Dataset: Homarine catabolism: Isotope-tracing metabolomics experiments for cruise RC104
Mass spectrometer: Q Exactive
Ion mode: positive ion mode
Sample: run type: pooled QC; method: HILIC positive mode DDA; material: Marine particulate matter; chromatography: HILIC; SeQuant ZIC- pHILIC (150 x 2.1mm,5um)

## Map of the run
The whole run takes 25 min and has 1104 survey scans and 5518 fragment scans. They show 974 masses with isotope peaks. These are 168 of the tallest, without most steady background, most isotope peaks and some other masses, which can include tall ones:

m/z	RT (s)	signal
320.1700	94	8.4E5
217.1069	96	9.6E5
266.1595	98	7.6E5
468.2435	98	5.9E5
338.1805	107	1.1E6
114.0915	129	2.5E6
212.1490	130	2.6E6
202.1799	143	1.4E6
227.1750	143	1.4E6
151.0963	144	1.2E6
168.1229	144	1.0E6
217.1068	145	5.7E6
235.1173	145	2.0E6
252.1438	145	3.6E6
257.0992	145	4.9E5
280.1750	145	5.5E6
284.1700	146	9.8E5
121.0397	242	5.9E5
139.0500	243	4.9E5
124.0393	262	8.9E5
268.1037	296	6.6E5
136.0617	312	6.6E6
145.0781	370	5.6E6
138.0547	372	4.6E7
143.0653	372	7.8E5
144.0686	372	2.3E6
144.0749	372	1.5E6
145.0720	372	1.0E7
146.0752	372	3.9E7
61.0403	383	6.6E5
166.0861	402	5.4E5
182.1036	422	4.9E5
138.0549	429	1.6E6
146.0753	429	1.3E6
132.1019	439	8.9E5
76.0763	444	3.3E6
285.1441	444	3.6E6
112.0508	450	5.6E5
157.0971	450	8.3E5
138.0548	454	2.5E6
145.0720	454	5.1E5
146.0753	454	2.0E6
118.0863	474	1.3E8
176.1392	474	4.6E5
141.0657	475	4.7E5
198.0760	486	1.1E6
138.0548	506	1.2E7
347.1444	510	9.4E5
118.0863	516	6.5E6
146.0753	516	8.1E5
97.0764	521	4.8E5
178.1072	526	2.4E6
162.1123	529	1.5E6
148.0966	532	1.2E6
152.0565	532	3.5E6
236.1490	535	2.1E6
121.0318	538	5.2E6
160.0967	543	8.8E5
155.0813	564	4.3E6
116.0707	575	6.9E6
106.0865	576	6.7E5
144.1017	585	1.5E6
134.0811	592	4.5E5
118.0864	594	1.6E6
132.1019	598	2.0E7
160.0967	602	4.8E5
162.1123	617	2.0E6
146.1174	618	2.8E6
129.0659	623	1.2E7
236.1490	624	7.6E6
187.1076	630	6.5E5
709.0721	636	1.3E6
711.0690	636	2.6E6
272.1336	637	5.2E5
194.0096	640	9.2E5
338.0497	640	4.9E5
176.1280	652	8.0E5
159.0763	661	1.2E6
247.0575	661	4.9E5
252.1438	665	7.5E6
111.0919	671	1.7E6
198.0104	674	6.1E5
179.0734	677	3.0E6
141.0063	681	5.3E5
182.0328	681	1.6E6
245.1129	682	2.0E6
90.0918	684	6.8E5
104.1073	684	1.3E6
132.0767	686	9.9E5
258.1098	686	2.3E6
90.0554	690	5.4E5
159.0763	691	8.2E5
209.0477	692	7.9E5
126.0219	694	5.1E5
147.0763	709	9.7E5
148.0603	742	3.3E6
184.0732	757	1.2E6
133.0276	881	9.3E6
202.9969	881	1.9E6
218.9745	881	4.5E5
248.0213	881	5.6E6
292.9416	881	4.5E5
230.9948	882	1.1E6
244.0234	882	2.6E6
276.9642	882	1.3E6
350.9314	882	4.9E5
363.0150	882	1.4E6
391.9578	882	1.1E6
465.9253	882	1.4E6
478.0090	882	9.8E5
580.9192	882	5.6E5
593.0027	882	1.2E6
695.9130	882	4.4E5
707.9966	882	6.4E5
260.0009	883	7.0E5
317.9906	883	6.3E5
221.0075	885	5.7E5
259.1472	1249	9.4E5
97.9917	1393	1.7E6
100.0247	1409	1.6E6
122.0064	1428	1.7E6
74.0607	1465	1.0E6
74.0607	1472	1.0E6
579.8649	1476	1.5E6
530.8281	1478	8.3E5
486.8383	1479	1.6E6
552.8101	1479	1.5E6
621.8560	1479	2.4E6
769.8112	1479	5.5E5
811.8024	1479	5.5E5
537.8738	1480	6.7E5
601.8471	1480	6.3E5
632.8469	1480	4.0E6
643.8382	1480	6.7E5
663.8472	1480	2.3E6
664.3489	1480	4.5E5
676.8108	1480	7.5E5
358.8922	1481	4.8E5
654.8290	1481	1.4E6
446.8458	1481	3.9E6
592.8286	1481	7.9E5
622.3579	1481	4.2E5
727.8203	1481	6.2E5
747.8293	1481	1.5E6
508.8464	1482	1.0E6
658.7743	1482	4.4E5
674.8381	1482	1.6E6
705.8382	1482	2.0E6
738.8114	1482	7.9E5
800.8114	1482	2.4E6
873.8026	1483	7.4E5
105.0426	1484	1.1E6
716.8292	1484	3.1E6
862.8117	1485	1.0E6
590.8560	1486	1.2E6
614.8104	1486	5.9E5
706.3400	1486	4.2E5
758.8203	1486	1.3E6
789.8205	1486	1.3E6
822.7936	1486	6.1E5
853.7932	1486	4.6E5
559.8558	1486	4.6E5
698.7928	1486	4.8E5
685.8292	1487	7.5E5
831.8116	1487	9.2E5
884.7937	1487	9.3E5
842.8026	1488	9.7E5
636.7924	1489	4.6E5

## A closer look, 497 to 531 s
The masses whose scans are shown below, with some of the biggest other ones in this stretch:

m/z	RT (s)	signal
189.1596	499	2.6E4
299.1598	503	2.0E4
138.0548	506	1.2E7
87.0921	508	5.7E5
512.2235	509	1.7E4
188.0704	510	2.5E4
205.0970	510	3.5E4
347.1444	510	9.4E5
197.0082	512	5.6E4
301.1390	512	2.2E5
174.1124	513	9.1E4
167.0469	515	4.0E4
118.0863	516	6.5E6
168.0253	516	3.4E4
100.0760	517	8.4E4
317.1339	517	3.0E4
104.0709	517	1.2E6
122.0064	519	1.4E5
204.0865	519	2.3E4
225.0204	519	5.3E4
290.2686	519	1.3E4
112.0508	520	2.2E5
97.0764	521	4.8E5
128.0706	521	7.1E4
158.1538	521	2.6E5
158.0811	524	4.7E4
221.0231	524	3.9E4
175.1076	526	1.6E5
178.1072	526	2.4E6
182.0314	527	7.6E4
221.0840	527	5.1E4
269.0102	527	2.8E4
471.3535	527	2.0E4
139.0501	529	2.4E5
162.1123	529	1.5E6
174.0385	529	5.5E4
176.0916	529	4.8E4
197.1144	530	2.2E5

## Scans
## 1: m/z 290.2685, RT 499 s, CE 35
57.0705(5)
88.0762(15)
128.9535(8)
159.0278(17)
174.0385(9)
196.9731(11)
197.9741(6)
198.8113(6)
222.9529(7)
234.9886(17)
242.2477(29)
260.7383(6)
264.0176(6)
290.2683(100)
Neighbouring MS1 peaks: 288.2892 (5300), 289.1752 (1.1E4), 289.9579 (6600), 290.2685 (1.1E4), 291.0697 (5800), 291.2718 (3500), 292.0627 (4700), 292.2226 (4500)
Fragment formulas: 242.2477 C15H32NO+, 88.0762 C4H10NO+. Ion formula probably C16H36NO3+.

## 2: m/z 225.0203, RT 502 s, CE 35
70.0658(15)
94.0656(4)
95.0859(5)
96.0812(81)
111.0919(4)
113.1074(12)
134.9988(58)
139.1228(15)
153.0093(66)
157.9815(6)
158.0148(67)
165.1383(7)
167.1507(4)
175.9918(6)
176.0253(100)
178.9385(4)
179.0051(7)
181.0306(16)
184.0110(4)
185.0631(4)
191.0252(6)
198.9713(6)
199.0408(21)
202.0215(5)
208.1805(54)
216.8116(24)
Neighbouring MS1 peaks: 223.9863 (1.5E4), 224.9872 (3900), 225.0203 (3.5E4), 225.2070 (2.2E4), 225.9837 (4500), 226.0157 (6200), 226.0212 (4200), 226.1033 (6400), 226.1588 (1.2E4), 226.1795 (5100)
Mass differences fit CO2 to 181.0306.

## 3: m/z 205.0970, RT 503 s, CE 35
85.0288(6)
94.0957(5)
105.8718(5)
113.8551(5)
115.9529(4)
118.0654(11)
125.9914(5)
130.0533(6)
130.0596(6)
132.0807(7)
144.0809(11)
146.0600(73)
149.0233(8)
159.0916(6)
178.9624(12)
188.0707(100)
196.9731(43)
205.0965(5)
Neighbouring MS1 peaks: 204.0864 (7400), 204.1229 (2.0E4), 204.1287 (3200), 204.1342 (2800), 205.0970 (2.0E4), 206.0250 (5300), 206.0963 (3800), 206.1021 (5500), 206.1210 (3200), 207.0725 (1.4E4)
Mass differences fit NH3 to 188.0707. Fragment formulas: 188.0707 C11H10NO2+, 159.0916 C10H11N2+, 146.0600 C9H8NO+, 144.0809 C10H10N+, 132.0807 C9H10N+, 118.0654 C8H8N+. Likely Tryptophan, NC(Cc1c[nH]c2ccccc12)C(=O)O (C11H12N2O2, [M+H]+). Class: Indoles and derivatives.
Candidates for C11H12N2O2 [M+H]+, with the chance of each: Tryptophan, NC(Cc1c[nH]c2ccccc12)C(=O)O (80%); something else (20%)

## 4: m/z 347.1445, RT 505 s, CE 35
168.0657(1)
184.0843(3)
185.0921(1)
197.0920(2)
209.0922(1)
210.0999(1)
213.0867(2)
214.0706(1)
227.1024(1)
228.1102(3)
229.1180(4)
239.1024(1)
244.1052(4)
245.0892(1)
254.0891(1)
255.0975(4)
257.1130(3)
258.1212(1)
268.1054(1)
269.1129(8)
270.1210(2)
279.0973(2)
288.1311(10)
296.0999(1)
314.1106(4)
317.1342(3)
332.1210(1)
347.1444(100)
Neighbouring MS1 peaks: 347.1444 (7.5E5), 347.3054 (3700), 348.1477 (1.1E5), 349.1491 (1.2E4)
Mass differences fit CH2O to 317.1342, C6H10O5 to 185.0921. Peaks explained: 269.1129 C12H17N2O5+, 255.0975 C11H15N2O5+, 229.1180 C10H17N2O4+. C14H23N2O8+; most likely C14H22N2O8 as [M+H]+. No structure assigned. Class: Carboxylic acids and derivatives.
Candidates for C14H22N2O8 [M+H]+, with the chance of each: Porphyra-334, COC1=C(NC(C(=O)O)C(C)O)CC(O)(CO)CC1=NCC(=O)O (12%); something else (88%)

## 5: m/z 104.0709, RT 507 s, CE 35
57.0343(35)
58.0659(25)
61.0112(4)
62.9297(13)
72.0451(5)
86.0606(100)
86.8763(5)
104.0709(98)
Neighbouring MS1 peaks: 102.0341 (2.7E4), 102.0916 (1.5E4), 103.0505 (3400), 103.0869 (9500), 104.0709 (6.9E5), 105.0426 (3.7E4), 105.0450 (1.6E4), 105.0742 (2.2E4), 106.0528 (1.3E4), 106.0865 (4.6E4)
Mass differences fit H2O to 86.0606, CH2O2 to 58.0659. Likely 3-aminoisobutanoic acid, CC(CN)C(=O)O (C4H9NO2, [M+H]+).
Candidates for C4H9NO2 [M+H]+, with the chance of each: 3-aminoisobutanoic acid, CC(CN)C(=O)O (79%); something else (21%)

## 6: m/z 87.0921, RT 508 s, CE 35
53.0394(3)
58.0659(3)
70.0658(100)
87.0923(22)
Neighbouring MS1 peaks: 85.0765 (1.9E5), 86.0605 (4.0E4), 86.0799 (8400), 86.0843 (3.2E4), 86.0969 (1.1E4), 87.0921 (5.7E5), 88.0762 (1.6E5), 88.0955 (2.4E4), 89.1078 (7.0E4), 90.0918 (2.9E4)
Mass differences fit NH3 to 70.0658. C4H11N2+; most likely C4H10N2 as [M+H]+. No structure assigned.
Candidates for C4H10N2 [M+H]+, with the chance of each: 2-methylprop-1-ene-1,1-diamine, CC(C)=C(N)N (11%); 1-imino-2-methylpropan-2-amine, CC(C)(N)C=N (4%); but-3-ene-1,1-diamine, C=CCC(N)N (4%); 2-(methylideneamino)propan-2-amine, C=NC(C)(C)N (4%); pyrrolidin-3-amine, NC1CCNC1 (3%); something else (74%)

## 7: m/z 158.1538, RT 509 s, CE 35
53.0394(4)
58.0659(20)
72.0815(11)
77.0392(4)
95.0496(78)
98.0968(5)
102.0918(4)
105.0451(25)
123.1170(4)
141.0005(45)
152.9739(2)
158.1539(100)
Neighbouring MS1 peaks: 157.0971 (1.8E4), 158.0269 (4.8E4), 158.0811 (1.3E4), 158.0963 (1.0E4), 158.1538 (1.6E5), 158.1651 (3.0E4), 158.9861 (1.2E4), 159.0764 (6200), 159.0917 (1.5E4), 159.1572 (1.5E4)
Ion formula probably C9H20NO+. This spectrum alone may not be enough to confirm it. Some main peaks are unassigned, so the spectrum may be mixed.

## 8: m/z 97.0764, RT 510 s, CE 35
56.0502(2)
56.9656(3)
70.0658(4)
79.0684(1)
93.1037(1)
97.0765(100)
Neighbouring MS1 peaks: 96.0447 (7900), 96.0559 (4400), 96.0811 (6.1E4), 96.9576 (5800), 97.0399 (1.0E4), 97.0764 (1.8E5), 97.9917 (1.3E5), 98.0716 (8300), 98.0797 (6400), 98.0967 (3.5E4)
Mass differences fit HCN to 70.0658. Assigned ions: 70.0658 C4H8N+, 56.0502 C3H6N+. Ion formula probably C5H9N2+.

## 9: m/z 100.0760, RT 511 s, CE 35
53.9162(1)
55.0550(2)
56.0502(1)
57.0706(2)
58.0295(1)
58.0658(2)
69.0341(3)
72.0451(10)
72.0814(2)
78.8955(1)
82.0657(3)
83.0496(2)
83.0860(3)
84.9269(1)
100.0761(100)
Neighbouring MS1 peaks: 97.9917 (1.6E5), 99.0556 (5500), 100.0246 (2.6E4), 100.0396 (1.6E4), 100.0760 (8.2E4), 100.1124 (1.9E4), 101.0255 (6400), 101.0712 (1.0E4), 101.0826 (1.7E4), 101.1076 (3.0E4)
Mass differences fit H2O to 82.0657, CO to 72.0814, C2H4 to 72.0451, CH5N to 69.0341. Fragment formulas: 72.0451 C3H6NO+, 69.0341 C4H5O+. C5H10NO+; most likely C5H9NO as [M+H]+. No structure assigned.
Candidates for C5H9NO [M+H]+, with the chance of each: Butyl isocyanate, CCCCN=C=O (8%); 4-ethylazetidin-2-one, CCC1CC(=O)N1 (7%); something else (85%)

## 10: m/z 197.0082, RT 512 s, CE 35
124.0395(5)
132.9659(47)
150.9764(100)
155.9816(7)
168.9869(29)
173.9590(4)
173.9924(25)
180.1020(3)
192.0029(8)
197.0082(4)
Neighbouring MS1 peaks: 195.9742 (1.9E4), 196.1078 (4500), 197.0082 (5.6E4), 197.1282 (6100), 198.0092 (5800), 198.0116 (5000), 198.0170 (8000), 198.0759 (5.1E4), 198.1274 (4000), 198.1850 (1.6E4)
Reads as inorganic or metal-containing ion.

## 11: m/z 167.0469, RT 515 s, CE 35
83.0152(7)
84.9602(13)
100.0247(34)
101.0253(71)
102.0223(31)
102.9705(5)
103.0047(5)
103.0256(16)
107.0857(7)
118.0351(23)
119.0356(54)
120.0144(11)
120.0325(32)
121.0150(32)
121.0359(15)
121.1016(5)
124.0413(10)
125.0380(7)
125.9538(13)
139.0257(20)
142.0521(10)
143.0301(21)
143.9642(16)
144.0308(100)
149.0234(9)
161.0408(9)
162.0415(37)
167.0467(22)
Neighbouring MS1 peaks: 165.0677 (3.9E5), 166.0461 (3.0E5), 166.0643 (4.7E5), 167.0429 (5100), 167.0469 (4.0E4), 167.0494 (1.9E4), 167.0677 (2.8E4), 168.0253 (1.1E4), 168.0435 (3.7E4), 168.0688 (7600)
Unknown. The spectrum may be mixed.

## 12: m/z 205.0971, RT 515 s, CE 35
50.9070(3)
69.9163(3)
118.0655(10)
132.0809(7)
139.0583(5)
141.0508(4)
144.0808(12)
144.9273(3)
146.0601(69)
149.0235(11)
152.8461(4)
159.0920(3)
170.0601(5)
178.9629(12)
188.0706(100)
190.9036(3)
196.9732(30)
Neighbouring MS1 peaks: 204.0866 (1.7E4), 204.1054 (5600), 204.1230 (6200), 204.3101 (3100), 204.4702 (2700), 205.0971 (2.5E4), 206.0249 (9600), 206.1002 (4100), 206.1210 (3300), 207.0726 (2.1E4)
Mass differences fit NH3 to 188.0706. Fragments: 188.0706 C11H10NO2+, 146.0601 C9H8NO+, 144.0808 C10H10N+. Likely Tryptophan, NC(Cc1c[nH]c2ccccc12)C(=O)O (C11H12N2O2, [M+H]+). Class: Indoles and derivatives.
Candidates for C11H12N2O2 [M+H]+, with the chance of each: Tryptophan, NC(Cc1c[nH]c2ccccc12)C(=O)O (81%); something else (19%)

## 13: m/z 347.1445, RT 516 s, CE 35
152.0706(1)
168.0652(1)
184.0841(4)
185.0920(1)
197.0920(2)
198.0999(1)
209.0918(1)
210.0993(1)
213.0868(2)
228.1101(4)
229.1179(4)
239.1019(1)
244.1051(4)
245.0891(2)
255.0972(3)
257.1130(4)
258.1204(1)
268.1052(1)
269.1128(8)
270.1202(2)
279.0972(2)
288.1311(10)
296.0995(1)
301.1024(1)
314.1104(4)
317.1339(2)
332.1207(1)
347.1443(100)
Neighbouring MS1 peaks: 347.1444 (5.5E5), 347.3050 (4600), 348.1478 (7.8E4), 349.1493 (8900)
Mass differences fit CH2O to 317.1339, C6H10O5 to 185.0920. Assigned product ions: 257.1130 C11H17N2O5+, 255.0972 C11H15N2O5+, 229.1179 C10H17N2O4+. C14H23N2O8+; most likely C14H22N2O8 as [M+H]+. No structure assigned. Class: Carboxylic acids and derivatives.
Candidates for C14H22N2O8 [M+H]+, with the chance of each: Porphyra-334, COC1=C(NC(C(=O)O)C(C)O)CC(O)(CO)CC1=NCC(=O)O (12%); something else (88%)

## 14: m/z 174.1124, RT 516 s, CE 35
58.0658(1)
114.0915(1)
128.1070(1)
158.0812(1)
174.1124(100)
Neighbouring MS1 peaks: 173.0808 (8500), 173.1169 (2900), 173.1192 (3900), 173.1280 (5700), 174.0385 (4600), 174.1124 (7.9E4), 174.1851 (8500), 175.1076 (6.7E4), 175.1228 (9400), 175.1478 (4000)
Mass differences fit CH2O2 to 128.1070, C2H4O2 to 114.0915. Fragment formulas: 158.0812 C7H12NO3+, 128.1070 C7H14NO+, 114.0915 C6H12NO+. C8H16NO3+; most likely C8H15NO3 as [M+H]+. No structure assigned.

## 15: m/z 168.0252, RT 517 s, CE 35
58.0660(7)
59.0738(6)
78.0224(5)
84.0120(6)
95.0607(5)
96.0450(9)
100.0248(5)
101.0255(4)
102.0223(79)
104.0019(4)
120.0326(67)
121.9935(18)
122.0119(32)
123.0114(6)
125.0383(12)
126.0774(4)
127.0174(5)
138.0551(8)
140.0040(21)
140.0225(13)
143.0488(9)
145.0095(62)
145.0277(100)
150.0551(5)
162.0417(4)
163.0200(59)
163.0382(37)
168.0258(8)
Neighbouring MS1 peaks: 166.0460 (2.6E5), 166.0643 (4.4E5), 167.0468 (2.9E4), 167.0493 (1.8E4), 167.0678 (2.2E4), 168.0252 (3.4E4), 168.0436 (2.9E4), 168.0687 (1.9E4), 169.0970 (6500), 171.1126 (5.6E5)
Unknown. The spectrum may be mixed.

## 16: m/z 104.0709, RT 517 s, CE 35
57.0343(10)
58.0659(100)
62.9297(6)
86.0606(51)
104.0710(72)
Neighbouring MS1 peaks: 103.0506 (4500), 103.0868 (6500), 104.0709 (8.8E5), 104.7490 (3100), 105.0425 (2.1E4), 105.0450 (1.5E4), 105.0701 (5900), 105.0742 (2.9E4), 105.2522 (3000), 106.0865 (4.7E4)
Mass differences fit H2O to 86.0606, CH2O2 to 58.0659. Fragments: 86.0606 C4H8NO+, 58.0659 C3H8N+, 57.0343 C3H5O+. [M+H]+ of C4H9NO2; a weak lead is 3-aminoisobutanoic acid, CC(CN)C(=O)O or something close to it.
Candidates for C4H9NO2 [M+H]+, with the chance of each: 3-aminoisobutanoic acid, CC(CN)C(=O)O (35%); something else (65%)

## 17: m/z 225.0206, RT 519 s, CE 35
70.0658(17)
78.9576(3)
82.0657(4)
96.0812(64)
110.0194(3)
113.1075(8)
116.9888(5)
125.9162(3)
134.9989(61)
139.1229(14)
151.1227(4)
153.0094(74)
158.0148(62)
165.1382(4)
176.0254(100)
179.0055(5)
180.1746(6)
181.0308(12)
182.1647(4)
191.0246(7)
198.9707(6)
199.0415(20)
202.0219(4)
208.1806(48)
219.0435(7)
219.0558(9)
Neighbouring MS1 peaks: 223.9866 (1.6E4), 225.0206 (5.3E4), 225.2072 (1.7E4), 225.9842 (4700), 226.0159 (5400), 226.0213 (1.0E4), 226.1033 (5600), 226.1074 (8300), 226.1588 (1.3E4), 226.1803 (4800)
Mass differences fit CO2 to 181.0308.

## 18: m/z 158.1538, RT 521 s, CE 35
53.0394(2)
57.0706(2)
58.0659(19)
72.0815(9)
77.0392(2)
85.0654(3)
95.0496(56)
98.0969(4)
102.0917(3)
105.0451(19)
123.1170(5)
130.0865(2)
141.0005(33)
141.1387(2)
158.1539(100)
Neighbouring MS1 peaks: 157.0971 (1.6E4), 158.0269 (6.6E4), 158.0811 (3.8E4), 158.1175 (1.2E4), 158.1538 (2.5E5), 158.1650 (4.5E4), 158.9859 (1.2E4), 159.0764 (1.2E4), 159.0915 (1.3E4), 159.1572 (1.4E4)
Ion formula probably C9H20NO+. This spectrum alone may not be enough to confirm it.

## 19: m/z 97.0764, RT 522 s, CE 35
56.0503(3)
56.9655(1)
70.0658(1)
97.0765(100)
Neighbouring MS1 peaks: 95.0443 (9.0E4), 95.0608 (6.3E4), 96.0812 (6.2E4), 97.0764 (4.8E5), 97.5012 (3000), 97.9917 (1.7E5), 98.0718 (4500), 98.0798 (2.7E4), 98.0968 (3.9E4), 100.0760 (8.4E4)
Mass differences fit HCN to 70.0658. Fragment formulas: 70.0658 C4H8N+, 56.0503 C3H6N+. Ion formula probably C5H9N2+.

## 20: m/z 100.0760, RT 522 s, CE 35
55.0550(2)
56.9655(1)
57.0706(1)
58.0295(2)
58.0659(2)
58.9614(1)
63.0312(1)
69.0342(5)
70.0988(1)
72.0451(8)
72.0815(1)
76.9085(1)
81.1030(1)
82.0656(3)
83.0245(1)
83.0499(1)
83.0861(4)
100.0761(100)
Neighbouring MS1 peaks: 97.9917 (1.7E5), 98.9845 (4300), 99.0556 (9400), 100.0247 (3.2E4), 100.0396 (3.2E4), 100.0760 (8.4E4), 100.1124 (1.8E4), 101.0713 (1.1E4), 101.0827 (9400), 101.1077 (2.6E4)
Mass differences fit H2O to 82.0656, C2H4 to 72.0451, CH5N to 69.0342, C3H6 to 58.0295. Assigned product ions: 82.0656 C5H8N+, 72.0451 C3H6NO+, 69.0342 C4H5O+. C5H10NO+; most likely C5H9NO as [M+H]+. No structure assigned.
Candidates for C5H9NO [M+H]+, with the chance of each: Butyl isocyanate, CCCCN=C=O (16%); 4-ethylazetidin-2-one, CCC1CC(=O)N1 (7%); something else (77%)

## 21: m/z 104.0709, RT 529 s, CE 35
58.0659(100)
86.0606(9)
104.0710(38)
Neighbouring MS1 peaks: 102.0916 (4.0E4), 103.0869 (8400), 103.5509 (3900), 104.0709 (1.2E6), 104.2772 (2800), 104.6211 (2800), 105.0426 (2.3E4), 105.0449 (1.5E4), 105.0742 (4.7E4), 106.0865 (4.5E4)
Mass differences fit CH2O2 to 58.0659. Assigned ions: 86.0606 C4H8NO+, 58.0659 C3H8N+. [M+H]+ of C4H9NO2; a weak lead is 3-aminoisobutanoic acid, CC(CN)C(=O)O or something close to it.
Candidates for C4H9NO2 [M+H]+, with the chance of each: 3-aminoisobutanoic acid, CC(CN)C(=O)O (18%); something else (82%)

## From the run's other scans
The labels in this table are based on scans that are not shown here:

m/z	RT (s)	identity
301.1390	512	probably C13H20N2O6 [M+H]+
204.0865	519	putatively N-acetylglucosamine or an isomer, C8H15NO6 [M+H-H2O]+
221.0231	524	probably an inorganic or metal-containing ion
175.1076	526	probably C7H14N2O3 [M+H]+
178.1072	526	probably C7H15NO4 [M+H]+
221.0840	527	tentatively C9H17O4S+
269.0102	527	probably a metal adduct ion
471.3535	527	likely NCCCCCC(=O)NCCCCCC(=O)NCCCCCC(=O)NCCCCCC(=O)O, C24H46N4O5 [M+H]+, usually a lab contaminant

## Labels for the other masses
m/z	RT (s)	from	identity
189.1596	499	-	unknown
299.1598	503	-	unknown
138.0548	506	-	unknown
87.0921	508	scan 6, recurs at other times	probably C4H10N2 [M+H]+ (perhaps background, or a peak's tail)
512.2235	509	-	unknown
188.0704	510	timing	probably [M+H-NH3]+ of the molecule that gives 205.0970 (likely Tryptophan)
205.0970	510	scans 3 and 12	likely Tryptophan, C11H12N2O2 [M+H]+
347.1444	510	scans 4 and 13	probably C14H22N2O8 [M+H]+
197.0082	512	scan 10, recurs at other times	probably an inorganic or metal-containing ion (perhaps background, or a peak's tail)
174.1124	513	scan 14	probably C8H15NO3 [M+H]+
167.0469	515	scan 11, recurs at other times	unknown (perhaps background, or a peak's tail)
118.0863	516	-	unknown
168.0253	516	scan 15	unknown
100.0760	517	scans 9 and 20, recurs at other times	probably C5H9NO [M+H]+ (perhaps background, or a peak's tail)
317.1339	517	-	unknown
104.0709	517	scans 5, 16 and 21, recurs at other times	likely 3-aminoisobutanoic acid, C4H9NO2 [M+H]+ (perhaps background, or a peak's tail)
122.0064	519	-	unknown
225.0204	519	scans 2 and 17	unknown
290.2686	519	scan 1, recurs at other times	tentatively C16H36NO3+ (perhaps background, or a peak's tail)
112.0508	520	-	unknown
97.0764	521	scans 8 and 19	tentatively C5H9N2+
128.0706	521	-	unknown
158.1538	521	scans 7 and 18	tentatively C9H20NO+ (the spectrum may be mixed)
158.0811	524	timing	probably [M+H-NH3]+ of the molecule that gives 175.1076 (C7H14N2O3)
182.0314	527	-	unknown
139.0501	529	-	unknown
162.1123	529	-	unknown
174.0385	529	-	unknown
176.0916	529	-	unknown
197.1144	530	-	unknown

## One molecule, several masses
- At 510 s, 2 masses probably come from one molecule, likely Tryptophan (C11H12N2O2): 205.0970 [M+H]+ and 188.0704 [M+H-NH3]+.
- At 526 s, 2 masses probably come from one molecule, C7H14N2O3: 175.1076 [M+H]+ and 158.0811 [M+H-NH3]+.